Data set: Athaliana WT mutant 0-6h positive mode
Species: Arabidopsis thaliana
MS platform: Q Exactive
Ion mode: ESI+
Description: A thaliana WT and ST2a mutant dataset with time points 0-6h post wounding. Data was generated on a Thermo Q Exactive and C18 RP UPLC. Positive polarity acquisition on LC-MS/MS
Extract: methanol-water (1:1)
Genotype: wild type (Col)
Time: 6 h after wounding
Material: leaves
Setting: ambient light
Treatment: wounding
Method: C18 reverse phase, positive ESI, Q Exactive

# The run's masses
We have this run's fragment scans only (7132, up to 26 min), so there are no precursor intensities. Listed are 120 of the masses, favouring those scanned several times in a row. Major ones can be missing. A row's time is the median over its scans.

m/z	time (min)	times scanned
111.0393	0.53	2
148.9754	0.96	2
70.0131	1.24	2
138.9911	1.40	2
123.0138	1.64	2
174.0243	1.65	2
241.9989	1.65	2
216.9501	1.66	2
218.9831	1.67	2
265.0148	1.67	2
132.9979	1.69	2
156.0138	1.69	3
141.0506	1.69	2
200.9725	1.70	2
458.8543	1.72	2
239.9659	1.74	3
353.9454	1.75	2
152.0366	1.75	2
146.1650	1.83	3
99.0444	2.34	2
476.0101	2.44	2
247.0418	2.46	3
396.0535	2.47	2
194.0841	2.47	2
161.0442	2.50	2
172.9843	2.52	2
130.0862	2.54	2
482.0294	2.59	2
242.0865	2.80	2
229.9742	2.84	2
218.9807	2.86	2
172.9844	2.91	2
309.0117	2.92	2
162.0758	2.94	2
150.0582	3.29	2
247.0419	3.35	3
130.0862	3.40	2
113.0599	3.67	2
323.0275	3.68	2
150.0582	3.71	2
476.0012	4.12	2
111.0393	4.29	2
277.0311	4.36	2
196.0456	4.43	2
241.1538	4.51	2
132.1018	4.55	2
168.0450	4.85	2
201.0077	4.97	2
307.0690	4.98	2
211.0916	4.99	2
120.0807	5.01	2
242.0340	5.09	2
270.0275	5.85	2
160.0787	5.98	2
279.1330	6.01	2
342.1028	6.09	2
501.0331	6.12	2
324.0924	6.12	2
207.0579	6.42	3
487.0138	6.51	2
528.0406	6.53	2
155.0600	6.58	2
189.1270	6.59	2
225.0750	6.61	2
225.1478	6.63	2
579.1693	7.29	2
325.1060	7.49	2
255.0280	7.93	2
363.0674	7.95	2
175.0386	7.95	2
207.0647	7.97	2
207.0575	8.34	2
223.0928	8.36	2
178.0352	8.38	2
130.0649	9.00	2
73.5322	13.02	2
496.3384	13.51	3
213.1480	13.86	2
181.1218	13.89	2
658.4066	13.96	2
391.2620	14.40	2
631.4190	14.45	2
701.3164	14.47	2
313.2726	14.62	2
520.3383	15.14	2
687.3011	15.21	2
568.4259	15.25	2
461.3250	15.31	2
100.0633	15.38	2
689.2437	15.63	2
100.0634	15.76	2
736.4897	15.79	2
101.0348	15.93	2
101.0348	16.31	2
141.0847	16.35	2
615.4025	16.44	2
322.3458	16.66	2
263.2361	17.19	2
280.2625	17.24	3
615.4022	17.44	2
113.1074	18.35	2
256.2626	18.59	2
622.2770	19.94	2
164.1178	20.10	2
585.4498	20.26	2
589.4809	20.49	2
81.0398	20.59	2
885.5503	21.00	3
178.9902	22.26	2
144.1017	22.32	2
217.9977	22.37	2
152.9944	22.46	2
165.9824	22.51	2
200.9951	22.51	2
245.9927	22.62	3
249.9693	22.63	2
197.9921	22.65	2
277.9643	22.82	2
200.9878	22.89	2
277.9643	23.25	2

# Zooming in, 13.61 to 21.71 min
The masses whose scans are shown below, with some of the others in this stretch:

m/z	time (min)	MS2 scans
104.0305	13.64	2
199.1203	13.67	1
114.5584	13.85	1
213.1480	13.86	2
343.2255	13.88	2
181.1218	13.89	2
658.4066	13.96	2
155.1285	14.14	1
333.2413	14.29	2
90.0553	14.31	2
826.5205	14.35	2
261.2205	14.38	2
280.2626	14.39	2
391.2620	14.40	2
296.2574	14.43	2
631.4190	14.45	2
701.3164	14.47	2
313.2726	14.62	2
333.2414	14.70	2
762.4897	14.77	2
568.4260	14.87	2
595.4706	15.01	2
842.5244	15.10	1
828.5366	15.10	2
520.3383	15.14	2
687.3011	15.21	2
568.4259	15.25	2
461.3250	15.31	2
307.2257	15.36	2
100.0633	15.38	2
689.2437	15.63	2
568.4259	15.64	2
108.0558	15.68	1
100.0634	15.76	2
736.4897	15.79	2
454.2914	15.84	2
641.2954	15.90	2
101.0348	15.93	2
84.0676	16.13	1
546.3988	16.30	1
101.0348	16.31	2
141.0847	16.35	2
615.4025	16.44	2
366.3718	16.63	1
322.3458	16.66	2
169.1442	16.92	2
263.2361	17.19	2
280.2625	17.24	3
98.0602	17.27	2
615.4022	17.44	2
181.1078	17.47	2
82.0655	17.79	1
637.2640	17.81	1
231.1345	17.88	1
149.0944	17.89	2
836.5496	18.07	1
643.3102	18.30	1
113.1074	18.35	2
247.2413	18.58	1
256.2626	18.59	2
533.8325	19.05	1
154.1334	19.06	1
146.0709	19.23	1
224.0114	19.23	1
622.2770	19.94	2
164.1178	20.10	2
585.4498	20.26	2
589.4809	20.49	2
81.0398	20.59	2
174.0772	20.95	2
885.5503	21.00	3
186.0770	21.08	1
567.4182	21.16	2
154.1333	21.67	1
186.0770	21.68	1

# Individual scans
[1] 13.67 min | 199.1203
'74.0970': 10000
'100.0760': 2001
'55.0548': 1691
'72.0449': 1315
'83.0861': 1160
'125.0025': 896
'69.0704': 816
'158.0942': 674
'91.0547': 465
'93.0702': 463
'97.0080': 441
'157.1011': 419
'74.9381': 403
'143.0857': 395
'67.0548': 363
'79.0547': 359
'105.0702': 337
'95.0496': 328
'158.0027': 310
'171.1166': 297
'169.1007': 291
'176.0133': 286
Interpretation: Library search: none. Formula candidates: C6H20N2O3P+ 0.19. Fragments with one fitting formula: 100.0760 C5H10NO+, 83.0861 C6H11+, 74.0970 C4H12N+, 72.0449 C3H6NO+, 69.0704 C5H9+, 55.0548 C4H7+.

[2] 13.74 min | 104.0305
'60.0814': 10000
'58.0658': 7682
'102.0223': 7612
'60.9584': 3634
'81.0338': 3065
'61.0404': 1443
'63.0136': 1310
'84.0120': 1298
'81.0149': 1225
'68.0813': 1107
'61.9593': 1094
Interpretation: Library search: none. No confident formula.

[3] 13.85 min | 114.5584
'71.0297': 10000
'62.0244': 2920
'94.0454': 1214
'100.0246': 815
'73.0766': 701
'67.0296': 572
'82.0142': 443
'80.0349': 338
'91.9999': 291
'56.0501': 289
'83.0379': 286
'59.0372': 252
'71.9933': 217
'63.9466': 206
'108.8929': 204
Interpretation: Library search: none. No confident formula.

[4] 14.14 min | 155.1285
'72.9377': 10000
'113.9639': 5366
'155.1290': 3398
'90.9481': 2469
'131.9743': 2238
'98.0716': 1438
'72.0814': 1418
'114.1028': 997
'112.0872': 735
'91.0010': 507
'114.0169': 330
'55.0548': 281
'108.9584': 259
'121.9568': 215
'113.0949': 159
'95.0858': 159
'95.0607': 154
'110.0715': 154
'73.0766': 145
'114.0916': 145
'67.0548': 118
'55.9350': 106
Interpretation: Ion formula probably C7H15N4+. This spectrum alone may not be enough to confirm it. Some main peaks are unassigned, so the spectrum may be mixed.

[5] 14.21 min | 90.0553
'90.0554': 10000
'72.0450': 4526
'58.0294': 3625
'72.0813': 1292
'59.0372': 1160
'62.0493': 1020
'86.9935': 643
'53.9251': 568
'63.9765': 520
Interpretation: C3H8NO2+; most likely C3H7NO2 as [M+H]+. No structure assigned. Estimated probability 0.85.
Assigned peaks: 58.0294 = C2H4NO+ loss of CH4O | 72.0450 = C3H6NO+ loss of H2O | 90.0554 = precursor
Ranked candidates for C3H7NO2 [M+H]+: Alanine, CC(N)C(=O)O: 0.22 | methoxyacetamide, COCC(N)=O: 0.03 | 2-aminocyclopropane-1,1-diol, NC1CC1(O)O: 0.03 | none of these: 0.72

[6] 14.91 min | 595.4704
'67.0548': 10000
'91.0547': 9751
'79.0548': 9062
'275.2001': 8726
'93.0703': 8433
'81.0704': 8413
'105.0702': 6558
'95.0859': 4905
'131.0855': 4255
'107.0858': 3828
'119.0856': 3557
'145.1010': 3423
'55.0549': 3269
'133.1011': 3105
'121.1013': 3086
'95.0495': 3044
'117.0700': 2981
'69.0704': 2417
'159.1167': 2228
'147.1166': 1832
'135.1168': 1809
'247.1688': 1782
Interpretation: Ion formula probably C39H63O4+.
Assigned peaks: 55.0549 = C4H7+ | 67.0548 = C5H7+ | 69.0704 = C5H9+ | 79.0548 = C6H7+ | 81.0704 = C6H9+ | 91.0547 = C7H7+ | 93.0703 = C7H9+ | 95.0495 = C6H7O+ | 95.0859 = C7H11+ | 105.0702 = C8H9+ | 107.0858 = C8H11+ | 117.0700 = C9H9+ | 119.0856 = C9H11+ | 121.1013 = C9H13+ | 131.0855 = C10H11+ | 133.1011 = C10H13+ | 135.1168 = C10H15+ | 145.1010 = C11H13+ | 147.1166 = C11H15+ | 159.1167 = C12H15+ | 275.2001 = C18H27O2+

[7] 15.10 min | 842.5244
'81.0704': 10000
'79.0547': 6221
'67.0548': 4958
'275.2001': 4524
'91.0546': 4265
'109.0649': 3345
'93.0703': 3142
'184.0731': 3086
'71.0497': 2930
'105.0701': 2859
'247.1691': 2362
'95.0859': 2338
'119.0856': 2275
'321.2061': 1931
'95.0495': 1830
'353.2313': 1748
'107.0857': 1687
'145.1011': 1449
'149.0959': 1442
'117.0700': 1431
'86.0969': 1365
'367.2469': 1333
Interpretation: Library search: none. No confident formula. Fragments with one fitting formula: 145.1011 C11H13+, 119.0856 C9H11+, 117.0700 C9H9+, 109.0649 C7H9O+, 107.0857 C8H11+, 105.0701 C8H9+, 95.0859 C7H11+, 95.0495 C6H7O+, 93.0703 C7H9+, 91.0546 C7H7+, 86.0969 C5H12N+, 81.0704 C6H9+, 79.0547 C6H7+, 71.0497 C4H7O+, 67.0548 C5H7+. Possible markers: 91.0546 (benzyl or tropylium).

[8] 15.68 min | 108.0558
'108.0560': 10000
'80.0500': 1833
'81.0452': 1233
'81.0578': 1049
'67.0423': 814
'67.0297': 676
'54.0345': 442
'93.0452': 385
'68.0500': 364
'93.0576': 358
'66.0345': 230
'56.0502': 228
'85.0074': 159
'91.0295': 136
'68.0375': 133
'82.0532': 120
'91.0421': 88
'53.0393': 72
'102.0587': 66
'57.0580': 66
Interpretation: The ion is C5H6N3+.

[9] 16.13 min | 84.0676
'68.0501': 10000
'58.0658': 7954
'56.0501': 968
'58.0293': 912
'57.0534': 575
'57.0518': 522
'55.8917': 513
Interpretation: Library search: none. No confident formula. Fragments with one fitting formula: 68.0501 C4H6N+, 56.0501 C3H6N+.

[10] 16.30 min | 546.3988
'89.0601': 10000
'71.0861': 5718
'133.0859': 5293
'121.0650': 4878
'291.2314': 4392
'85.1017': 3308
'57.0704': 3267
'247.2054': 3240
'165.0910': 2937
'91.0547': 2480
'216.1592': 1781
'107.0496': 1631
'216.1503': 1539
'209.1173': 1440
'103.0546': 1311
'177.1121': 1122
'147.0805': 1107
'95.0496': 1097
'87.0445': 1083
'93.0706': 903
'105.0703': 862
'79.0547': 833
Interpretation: [M+NH4]+ of C29H52O8; a weak lead is CCCCCCCCCc1ccc(OCCOCCOCCOCCOCCOCCOCCO)cc1 or something close to it. Estimated probability 0.52. Likely class: Phenol ethers.
Assigned peaks: 57.0704 = C4H9+ | 71.0861 = C5H11+ | 79.0547 = C6H7+ | 85.1017 = C6H13+ | 87.0445 = C4H7O2+ | 91.0547 = C7H7+ | 93.0706 = C7H9+ | 95.0496 = C6H7O+ | 103.0546 = C8H7+ | 105.0703 = C8H9+ | 107.0496 = C7H7O+ | 121.0650 = C8H9O+ | 147.0805 = C10H11O+ | 165.0910 = C10H13O2+ | 209.1173 = C12H17O3+ | 216.1592 = C11H22NO3+ | 247.2054 = C17H27O+
Ranked candidates for C29H52O8 [M+NH4]+: CCCCCCCCCc1ccc(OCCOCCOCCOCCOCCOCCOCCO)cc1: 0.46 | CCCCCCC(C)(C)c1ccc(OCCOCCOCCOCCOCCOCCOCCO)cc1: 0.09 | CCC(C)CCC(CC)c1ccc(OCCOCCOCCOCCOCCOCCOCCO)cc1: 0.04 | none of these: 0.41

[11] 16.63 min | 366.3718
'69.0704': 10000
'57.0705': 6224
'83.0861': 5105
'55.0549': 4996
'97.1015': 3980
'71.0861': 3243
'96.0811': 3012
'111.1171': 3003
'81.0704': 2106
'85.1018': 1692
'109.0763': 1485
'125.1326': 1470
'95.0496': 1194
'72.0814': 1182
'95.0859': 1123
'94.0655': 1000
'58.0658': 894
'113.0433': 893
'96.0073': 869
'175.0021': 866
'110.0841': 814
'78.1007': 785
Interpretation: C24H48NO+; most likely C24H47NO as [M+H]+. No structure assigned. Estimated probability 0.85.
Assigned peaks: 55.0549 = C4H7+ | 57.0705 = C4H9+ | 58.0658 = C3H8N+ | 69.0704 = C5H9+ | 71.0861 = C5H11+ | 72.0814 = C4H10N+ | 81.0704 = C6H9+ | 83.0861 = C6H11+ | 85.1018 = C6H13+ | 94.0655 = C6H8N+ | 95.0496 = C6H7O+ | 95.0859 = C7H11+ | 96.0811 = C6H10N+ | 97.1015 = C7H13+ | 111.1171 = C8H15+ | 125.1326 = C9H17+

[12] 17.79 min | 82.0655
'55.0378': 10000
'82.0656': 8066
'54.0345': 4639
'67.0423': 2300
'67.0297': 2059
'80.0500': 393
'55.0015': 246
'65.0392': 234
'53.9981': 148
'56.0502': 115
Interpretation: C5H8N+; most likely C5H7N as [M+H]+. No structure assigned.

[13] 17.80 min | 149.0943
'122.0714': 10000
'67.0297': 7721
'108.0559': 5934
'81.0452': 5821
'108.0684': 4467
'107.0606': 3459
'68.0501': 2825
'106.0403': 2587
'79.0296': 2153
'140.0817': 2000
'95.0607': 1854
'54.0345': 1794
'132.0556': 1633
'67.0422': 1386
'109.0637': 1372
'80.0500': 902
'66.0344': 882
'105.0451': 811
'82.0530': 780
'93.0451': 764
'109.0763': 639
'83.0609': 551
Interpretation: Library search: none. No confident formula. Fragments with one fitting formula: 122.0714 C6H8N3+, 109.0763 C6H9N2+, 108.0559 C5H6N3+, 107.0606 C6H7N2+, 106.0403 C5H4N3+, 105.0451 C6H5N2+, 95.0607 C5H7N2+, 93.0451 C5H5N2+, 83.0609 C4H7N2+, 81.0452 C4H5N2+, 80.0500 C5H6N+, 79.0296 C4H3N2+.

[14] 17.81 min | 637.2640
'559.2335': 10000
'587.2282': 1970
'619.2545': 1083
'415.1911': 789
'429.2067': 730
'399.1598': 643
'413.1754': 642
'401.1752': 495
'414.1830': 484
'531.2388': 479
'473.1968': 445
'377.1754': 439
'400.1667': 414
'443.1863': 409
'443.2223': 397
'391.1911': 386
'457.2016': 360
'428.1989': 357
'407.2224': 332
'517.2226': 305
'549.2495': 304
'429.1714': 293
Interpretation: C36H37N4O7+; most likely C36H36N4O7 as [M+H]+. No structure assigned. Estimated probability 0.82. Likely class: Tetrapyrroles and derivatives.
Assigned peaks: 377.1754 = C24H25O4+ | 400.1667 = C24H22N3O3+ | 401.1752 = C26H25O4+ | 414.1830 = C25H24N3O3+ | 429.2067 = C28H29O4+ | 587.2282 = C35H31N4O5+ | 619.2545 = C36H35N4O6+ loss of H2O

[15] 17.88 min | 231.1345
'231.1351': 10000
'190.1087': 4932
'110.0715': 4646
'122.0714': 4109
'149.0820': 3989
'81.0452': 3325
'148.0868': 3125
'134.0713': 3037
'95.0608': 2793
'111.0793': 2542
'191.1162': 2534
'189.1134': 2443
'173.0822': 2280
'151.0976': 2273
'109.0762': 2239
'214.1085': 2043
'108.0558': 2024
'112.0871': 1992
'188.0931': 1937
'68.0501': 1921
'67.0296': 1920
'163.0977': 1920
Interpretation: Ion formula probably C11H15N6+. Estimated probability 0.58.
Assigned peaks: 67.0296 = C3H3N2+ loss of C8H12N4 | 68.0501 = C4H6N+ loss of C7H9N5 | 81.0452 = C4H5N2+ loss of C7H10N4 | 95.0608 = C5H7N2+ loss of C6H8N4 | 108.0558 = C5H6N3+ loss of C6H9N3 | 109.0762 = C6H9N2+ loss of C5H6N4 | 110.0715 = C5H8N3+ loss of C6H7N3 | 112.0871 = C5H10N3+ loss of C6H5N3 | 122.0714 = C6H8N3+ loss of C5H7N3 | 134.0713 = C7H8N3+ loss of C4H7N3 | 148.0868 = C8H10N3+ loss of C3H5N3 | 149.0820 = C7H9N4+ loss of C4H6N2 | 151.0976 = C7H11N4+ loss of C4H4N2 | 163.0977 = C8H11N4+ loss of C3H4N2 | 173.0822 = C9H9N4+ loss of C2H6N2 | 188.0931 = C9H10N5+ loss of C2H5N | 189.1134 = C10H13N4+ loss of CH2N2 | 190.1087 = C9H12N5+ loss of C2H3N | 191.1162 = C9H13N5+• | 214.1085 = C11H12N5+ loss of NH3 | 231.1351 = precursor

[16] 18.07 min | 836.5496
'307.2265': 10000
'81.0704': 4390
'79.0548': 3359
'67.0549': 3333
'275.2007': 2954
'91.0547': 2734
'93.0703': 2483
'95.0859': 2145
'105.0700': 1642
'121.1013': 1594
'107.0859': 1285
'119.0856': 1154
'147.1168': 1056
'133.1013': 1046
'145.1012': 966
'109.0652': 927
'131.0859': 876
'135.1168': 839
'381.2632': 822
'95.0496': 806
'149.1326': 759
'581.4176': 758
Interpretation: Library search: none. No confident formula. Fragments with one fitting formula: 149.1326 C11H17+, 147.1168 C11H15+, 145.1012 C11H13+, 135.1168 C10H15+, 133.1013 C10H13+, 131.0859 C10H11+, 121.1013 C9H13+, 119.0856 C9H11+, 109.0652 C7H9O+, 107.0859 C8H11+, 105.0700 C8H9+, 95.0859 C7H11+, 95.0496 C6H7O+, 93.0703 C7H9+, 91.0547 C7H7+, 81.0704 C6H9+, 79.0548 C6H7+, 67.0549 C5H7+. Possible markers: 91.0547 (benzyl or tropylium).

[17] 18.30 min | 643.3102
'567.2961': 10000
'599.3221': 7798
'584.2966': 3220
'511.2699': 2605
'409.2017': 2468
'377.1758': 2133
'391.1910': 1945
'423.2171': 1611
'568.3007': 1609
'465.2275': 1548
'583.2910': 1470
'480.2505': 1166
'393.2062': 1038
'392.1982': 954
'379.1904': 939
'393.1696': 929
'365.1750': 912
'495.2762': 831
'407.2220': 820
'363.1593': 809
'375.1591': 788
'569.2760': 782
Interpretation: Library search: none. No confident formula. Precursor loses CO2 to 599.3221, C2H4O2 to 583.2910, C5H8O4 to 511.2699.

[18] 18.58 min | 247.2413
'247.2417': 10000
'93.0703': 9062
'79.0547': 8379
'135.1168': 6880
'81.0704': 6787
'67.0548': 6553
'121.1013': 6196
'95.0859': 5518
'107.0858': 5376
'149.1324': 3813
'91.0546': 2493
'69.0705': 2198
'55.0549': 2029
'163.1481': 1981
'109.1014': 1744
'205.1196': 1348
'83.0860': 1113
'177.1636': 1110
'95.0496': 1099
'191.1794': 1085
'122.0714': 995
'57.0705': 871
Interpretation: The ion is C18H31+. Estimated probability 0.99.
Assigned peaks: 55.0549 = C4H7+ loss of C14H24 | 57.0705 = C4H9+ loss of C14H22 | 67.0548 = C5H7+ loss of C13H24 | 69.0705 = C5H9+ loss of C13H22 | 79.0547 = C6H7+ loss of C12H24 | 81.0704 = C6H9+ loss of C12H22 | 83.0860 = C6H11+ loss of C12H20 | 91.0546 = C7H7+ loss of C11H24 | 93.0703 = C7H9+ loss of C11H22 | 95.0859 = C7H11+ loss of C11H20 | 107.0858 = C8H11+ loss of C10H20 | 109.1014 = C8H13+ loss of C10H18 | 121.1013 = C9H13+ loss of C9H18 | 135.1168 = C10H15+ loss of C8H16 | 149.1324 = C11H17+ loss of C7H14 | 163.1481 = C12H19+ loss of C6H12 | 177.1636 = C13H21+ loss of C5H10 | 191.1794 = C14H23+ loss of C4H8 | 247.2417 = precursor

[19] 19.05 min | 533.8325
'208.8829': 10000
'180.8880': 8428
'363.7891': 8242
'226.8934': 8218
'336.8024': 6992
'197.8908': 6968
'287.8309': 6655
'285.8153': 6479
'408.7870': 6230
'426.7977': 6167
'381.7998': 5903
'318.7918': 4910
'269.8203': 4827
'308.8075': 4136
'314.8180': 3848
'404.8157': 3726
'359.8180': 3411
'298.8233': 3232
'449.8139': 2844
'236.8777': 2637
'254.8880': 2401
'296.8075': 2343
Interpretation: Likely inorganic or metal-containing ion. Estimated probability 0.80.

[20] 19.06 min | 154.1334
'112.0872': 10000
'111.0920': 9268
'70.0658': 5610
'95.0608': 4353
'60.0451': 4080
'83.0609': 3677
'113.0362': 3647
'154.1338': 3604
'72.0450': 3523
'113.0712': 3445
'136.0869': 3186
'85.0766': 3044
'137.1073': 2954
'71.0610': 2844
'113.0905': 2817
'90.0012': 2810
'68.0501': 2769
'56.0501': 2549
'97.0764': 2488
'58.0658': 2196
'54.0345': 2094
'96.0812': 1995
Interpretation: The ion is C8H16N3+. Estimated probability 0.99.
Assigned peaks: 54.0345 = C3H4N+ loss of C5H12N2 | 56.0501 = C3H6N+ loss of C5H10N2 | 58.0658 = C3H8N+ loss of C5H8N2 | 68.0501 = C4H6N+ loss of C4H10N2 | 70.0658 = C4H8N+ loss of C4H8N2 | 71.0610 = C3H7N2+ loss of C5H9N | 83.0609 = C4H7N2+ loss of C4H9N | 85.0766 = C4H9N2+ loss of C4H7N | 95.0608 = C5H7N2+ loss of C3H9N | 96.0812 = C6H10N+ loss of C2H6N2 | 97.0764 = C5H9N2+ loss of C3H7N | 111.0920 = C6H11N2+ loss of C2H5N | 112.0872 = C5H10N3+ loss of C3H6 | 137.1073 = C8H13N2+ loss of NH3 | 154.1338 = precursor

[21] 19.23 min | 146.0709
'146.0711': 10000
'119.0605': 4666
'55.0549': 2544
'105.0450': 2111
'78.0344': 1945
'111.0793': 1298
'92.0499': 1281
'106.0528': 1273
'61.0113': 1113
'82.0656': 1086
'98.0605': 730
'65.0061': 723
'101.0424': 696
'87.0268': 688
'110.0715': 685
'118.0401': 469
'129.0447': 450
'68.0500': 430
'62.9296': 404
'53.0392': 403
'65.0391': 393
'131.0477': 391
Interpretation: The ion is C8H8N3+. Estimated probability 0.98.
Assigned peaks: 53.0392 = C4H5+ loss of C4H3N3 | 65.0391 = C5H5+ loss of C3H3N3 | 68.0500 = C4H6N+ loss of C4H2N2 | 78.0344 = C5H4N+ loss of C3H4N2 | 92.0499 = C6H6N+ loss of C2H2N2 | 105.0450 = C6H5N2+ loss of C2H3N | 106.0528 = C6H6N2+• | 118.0401 = C6H4N3+ loss of C2H4 | 119.0605 = C7H7N2+ loss of HCN | 129.0447 = C8H5N2+ loss of NH3 | 146.0711 = precursor

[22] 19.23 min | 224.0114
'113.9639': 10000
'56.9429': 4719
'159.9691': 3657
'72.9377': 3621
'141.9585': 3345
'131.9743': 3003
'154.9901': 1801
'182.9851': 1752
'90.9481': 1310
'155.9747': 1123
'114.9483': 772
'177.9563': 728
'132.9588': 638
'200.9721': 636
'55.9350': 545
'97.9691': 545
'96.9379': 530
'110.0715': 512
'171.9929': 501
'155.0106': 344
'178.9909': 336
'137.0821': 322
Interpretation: Likely inorganic or metal-containing ion. Estimated probability 0.80.

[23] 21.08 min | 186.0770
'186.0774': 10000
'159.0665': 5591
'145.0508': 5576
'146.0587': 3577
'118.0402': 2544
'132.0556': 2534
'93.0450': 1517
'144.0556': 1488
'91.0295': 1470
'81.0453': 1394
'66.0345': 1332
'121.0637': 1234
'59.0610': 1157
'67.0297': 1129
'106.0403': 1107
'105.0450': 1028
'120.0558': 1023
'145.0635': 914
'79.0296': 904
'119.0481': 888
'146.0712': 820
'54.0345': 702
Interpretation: The ion is C9H8N5+. Estimated probability 0.96.
Assigned peaks: 54.0345 = C3H4N+ loss of C6H4N4 | 66.0345 = C4H4N+ loss of C5H4N4 | 67.0297 = C3H3N2+ loss of C6H5N3 | 79.0296 = C4H3N2+ loss of C5H5N3 | 81.0453 = C4H5N2+ loss of C5H3N3 | 91.0295 = C5H3N2+ loss of C4H5N3 | 93.0450 = C5H5N2+ loss of C4H3N3 | 105.0450 = C6H5N2+ loss of C3H3N3 | 106.0403 = C5H4N3+ loss of C4H4N2 | 118.0402 = C6H4N3+ loss of C3H4N2 | 119.0481 = C6H5N3+• | 120.0558 = C6H6N3+ loss of C3H2N2 | 132.0556 = C7H6N3+ loss of C2H2N2 | 144.0556 = C8H6N3+ loss of CH2N2 | 145.0508 = C7H5N4+ loss of C2H3N | 145.0635 = C8H7N3+• | 146.0587 = C7H6N4+• | 146.0712 = C8H8N3+ loss of CN2 | 159.0665 = C8H7N4+ loss of HCN | 186.0774 = precursor

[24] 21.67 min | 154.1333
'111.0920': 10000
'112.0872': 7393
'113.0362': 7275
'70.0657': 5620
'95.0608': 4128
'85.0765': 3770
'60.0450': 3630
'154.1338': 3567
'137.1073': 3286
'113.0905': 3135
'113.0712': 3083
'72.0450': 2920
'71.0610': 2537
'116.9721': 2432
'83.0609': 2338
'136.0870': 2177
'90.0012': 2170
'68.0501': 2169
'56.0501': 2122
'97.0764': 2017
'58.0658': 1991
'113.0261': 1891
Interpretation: The ion is C8H16N3+. Estimated probability 0.99.
Assigned peaks: 56.0501 = C3H6N+ loss of C5H10N2 | 58.0658 = C3H8N+ loss of C5H8N2 | 68.0501 = C4H6N+ loss of C4H10N2 | 70.0657 = C4H8N+ loss of C4H8N2 | 71.0610 = C3H7N2+ loss of C5H9N | 83.0609 = C4H7N2+ loss of C4H9N | 85.0765 = C4H9N2+ loss of C4H7N | 95.0608 = C5H7N2+ loss of C3H9N | 97.0764 = C5H9N2+ loss of C3H7N | 111.0920 = C6H11N2+ loss of C2H5N | 112.0872 = C5H10N3+ loss of C3H6 | 137.1073 = C8H13N2+ loss of NH3 | 154.1338 = precursor

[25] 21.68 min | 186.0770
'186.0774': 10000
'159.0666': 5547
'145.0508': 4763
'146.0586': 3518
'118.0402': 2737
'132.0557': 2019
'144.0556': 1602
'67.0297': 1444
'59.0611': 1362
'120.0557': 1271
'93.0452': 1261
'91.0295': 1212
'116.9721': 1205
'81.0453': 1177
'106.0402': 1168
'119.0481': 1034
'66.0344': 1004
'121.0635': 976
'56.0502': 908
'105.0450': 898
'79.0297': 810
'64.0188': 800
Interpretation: The ion is C9H8N5+. Estimated probability 0.96.
Assigned peaks: 64.0188 = C4H2N+ loss of C5H6N4 | 66.0344 = C4H4N+ loss of C5H4N4 | 67.0297 = C3H3N2+ loss of C6H5N3 | 79.0297 = C4H3N2+ loss of C5H5N3 | 81.0453 = C4H5N2+ loss of C5H3N3 | 91.0295 = C5H3N2+ loss of C4H5N3 | 93.0452 = C5H5N2+ loss of C4H3N3 | 105.0450 = C6H5N2+ loss of C3H3N3 | 106.0402 = C5H4N3+ loss of C4H4N2 | 118.0402 = C6H4N3+ loss of C3H4N2 | 119.0481 = C6H5N3+• | 120.0557 = C6H6N3+ loss of C3H2N2 | 132.0557 = C7H6N3+ loss of C2H2N2 | 144.0556 = C8H6N3+ loss of CH2N2 | 145.0508 = C7H5N4+ loss of C2H3N | 146.0586 = C7H6N4+• | 159.0666 = C8H7N4+ loss of HCN | 186.0774 = precursor

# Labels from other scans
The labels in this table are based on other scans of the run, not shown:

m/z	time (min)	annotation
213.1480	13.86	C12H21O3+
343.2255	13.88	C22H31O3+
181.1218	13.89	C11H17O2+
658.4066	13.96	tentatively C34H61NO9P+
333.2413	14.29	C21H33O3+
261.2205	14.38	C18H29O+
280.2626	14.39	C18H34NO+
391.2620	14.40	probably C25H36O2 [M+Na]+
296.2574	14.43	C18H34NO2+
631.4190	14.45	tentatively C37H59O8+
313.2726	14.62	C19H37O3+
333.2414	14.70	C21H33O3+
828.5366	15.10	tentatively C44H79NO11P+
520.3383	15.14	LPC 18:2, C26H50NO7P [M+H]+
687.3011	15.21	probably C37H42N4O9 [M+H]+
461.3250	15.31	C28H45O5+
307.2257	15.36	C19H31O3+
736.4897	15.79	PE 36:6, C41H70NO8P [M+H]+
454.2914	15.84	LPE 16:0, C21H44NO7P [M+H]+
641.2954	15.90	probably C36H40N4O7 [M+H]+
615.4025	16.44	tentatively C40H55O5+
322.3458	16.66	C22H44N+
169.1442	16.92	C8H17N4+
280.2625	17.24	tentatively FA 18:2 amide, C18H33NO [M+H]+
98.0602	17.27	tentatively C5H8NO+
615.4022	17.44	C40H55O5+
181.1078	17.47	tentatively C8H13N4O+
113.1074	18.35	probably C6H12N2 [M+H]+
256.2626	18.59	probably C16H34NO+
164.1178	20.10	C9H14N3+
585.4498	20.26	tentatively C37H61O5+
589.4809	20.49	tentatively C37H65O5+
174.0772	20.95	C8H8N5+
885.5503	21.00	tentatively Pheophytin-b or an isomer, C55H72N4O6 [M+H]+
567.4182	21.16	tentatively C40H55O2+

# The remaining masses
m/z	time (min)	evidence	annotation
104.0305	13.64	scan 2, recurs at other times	unlabelled (perhaps background, or a peak's tail)
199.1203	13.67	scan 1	unlabelled
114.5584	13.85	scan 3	unlabelled
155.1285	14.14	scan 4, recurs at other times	tentatively C7H15N4+ (the spectrum may be mixed) (perhaps background, or a peak's tail)
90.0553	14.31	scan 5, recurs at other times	probably C3H7NO2 [M+H]+ (perhaps background, or a peak's tail)
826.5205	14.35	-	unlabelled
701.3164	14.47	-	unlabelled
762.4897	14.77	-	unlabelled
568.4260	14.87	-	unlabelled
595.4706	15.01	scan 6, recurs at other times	tentatively C39H63O4+ (perhaps background, or a peak's tail)
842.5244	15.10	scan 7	unlabelled
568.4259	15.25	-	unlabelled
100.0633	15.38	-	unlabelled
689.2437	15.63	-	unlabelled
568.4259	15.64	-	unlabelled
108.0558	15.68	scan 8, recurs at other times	probably C5H6N3+ (perhaps background, or a peak's tail)
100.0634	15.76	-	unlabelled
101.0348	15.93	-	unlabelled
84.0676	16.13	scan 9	unlabelled
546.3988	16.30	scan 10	tentatively CCCCCCCCCc1ccc(OCCOCCOCCOCCOCCOCCOCCO)cc1 or an isomer, C29H52O8 [M+NH4]+, usually a lab contaminant
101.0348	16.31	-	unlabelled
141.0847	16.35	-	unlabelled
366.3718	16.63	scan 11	probably C24H47NO [M+H]+
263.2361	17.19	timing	probably [M+H-NH3]+ of the molecule that gives 280.2625 (tentatively FA 18:2 amide)
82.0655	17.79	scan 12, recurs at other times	probably C5H7N [M+H]+ (perhaps background, or a peak's tail)
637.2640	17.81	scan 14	probably C36H36N4O7 [M+H]+
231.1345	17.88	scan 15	tentatively C11H15N6+
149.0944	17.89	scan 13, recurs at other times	unlabelled (perhaps background, or a peak's tail)
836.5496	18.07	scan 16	unlabelled
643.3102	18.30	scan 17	unlabelled
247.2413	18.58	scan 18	C18H31+
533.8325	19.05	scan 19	probably an inorganic or metal-containing ion
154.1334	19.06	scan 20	C8H16N3+
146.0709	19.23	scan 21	C8H8N3+
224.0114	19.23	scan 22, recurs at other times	probably an inorganic or metal-containing ion (perhaps background, or a peak's tail)
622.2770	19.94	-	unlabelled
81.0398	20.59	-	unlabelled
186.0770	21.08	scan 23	C9H8N5+
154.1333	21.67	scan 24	C8H16N3+
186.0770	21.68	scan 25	C9H8N5+

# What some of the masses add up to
- At 17.24 min, 2 masses probably come from one molecule, tentatively FA 18:2 amide (C18H33NO): 280.2625 [M+H]+ and 263.2361 [M+H-NH3]+.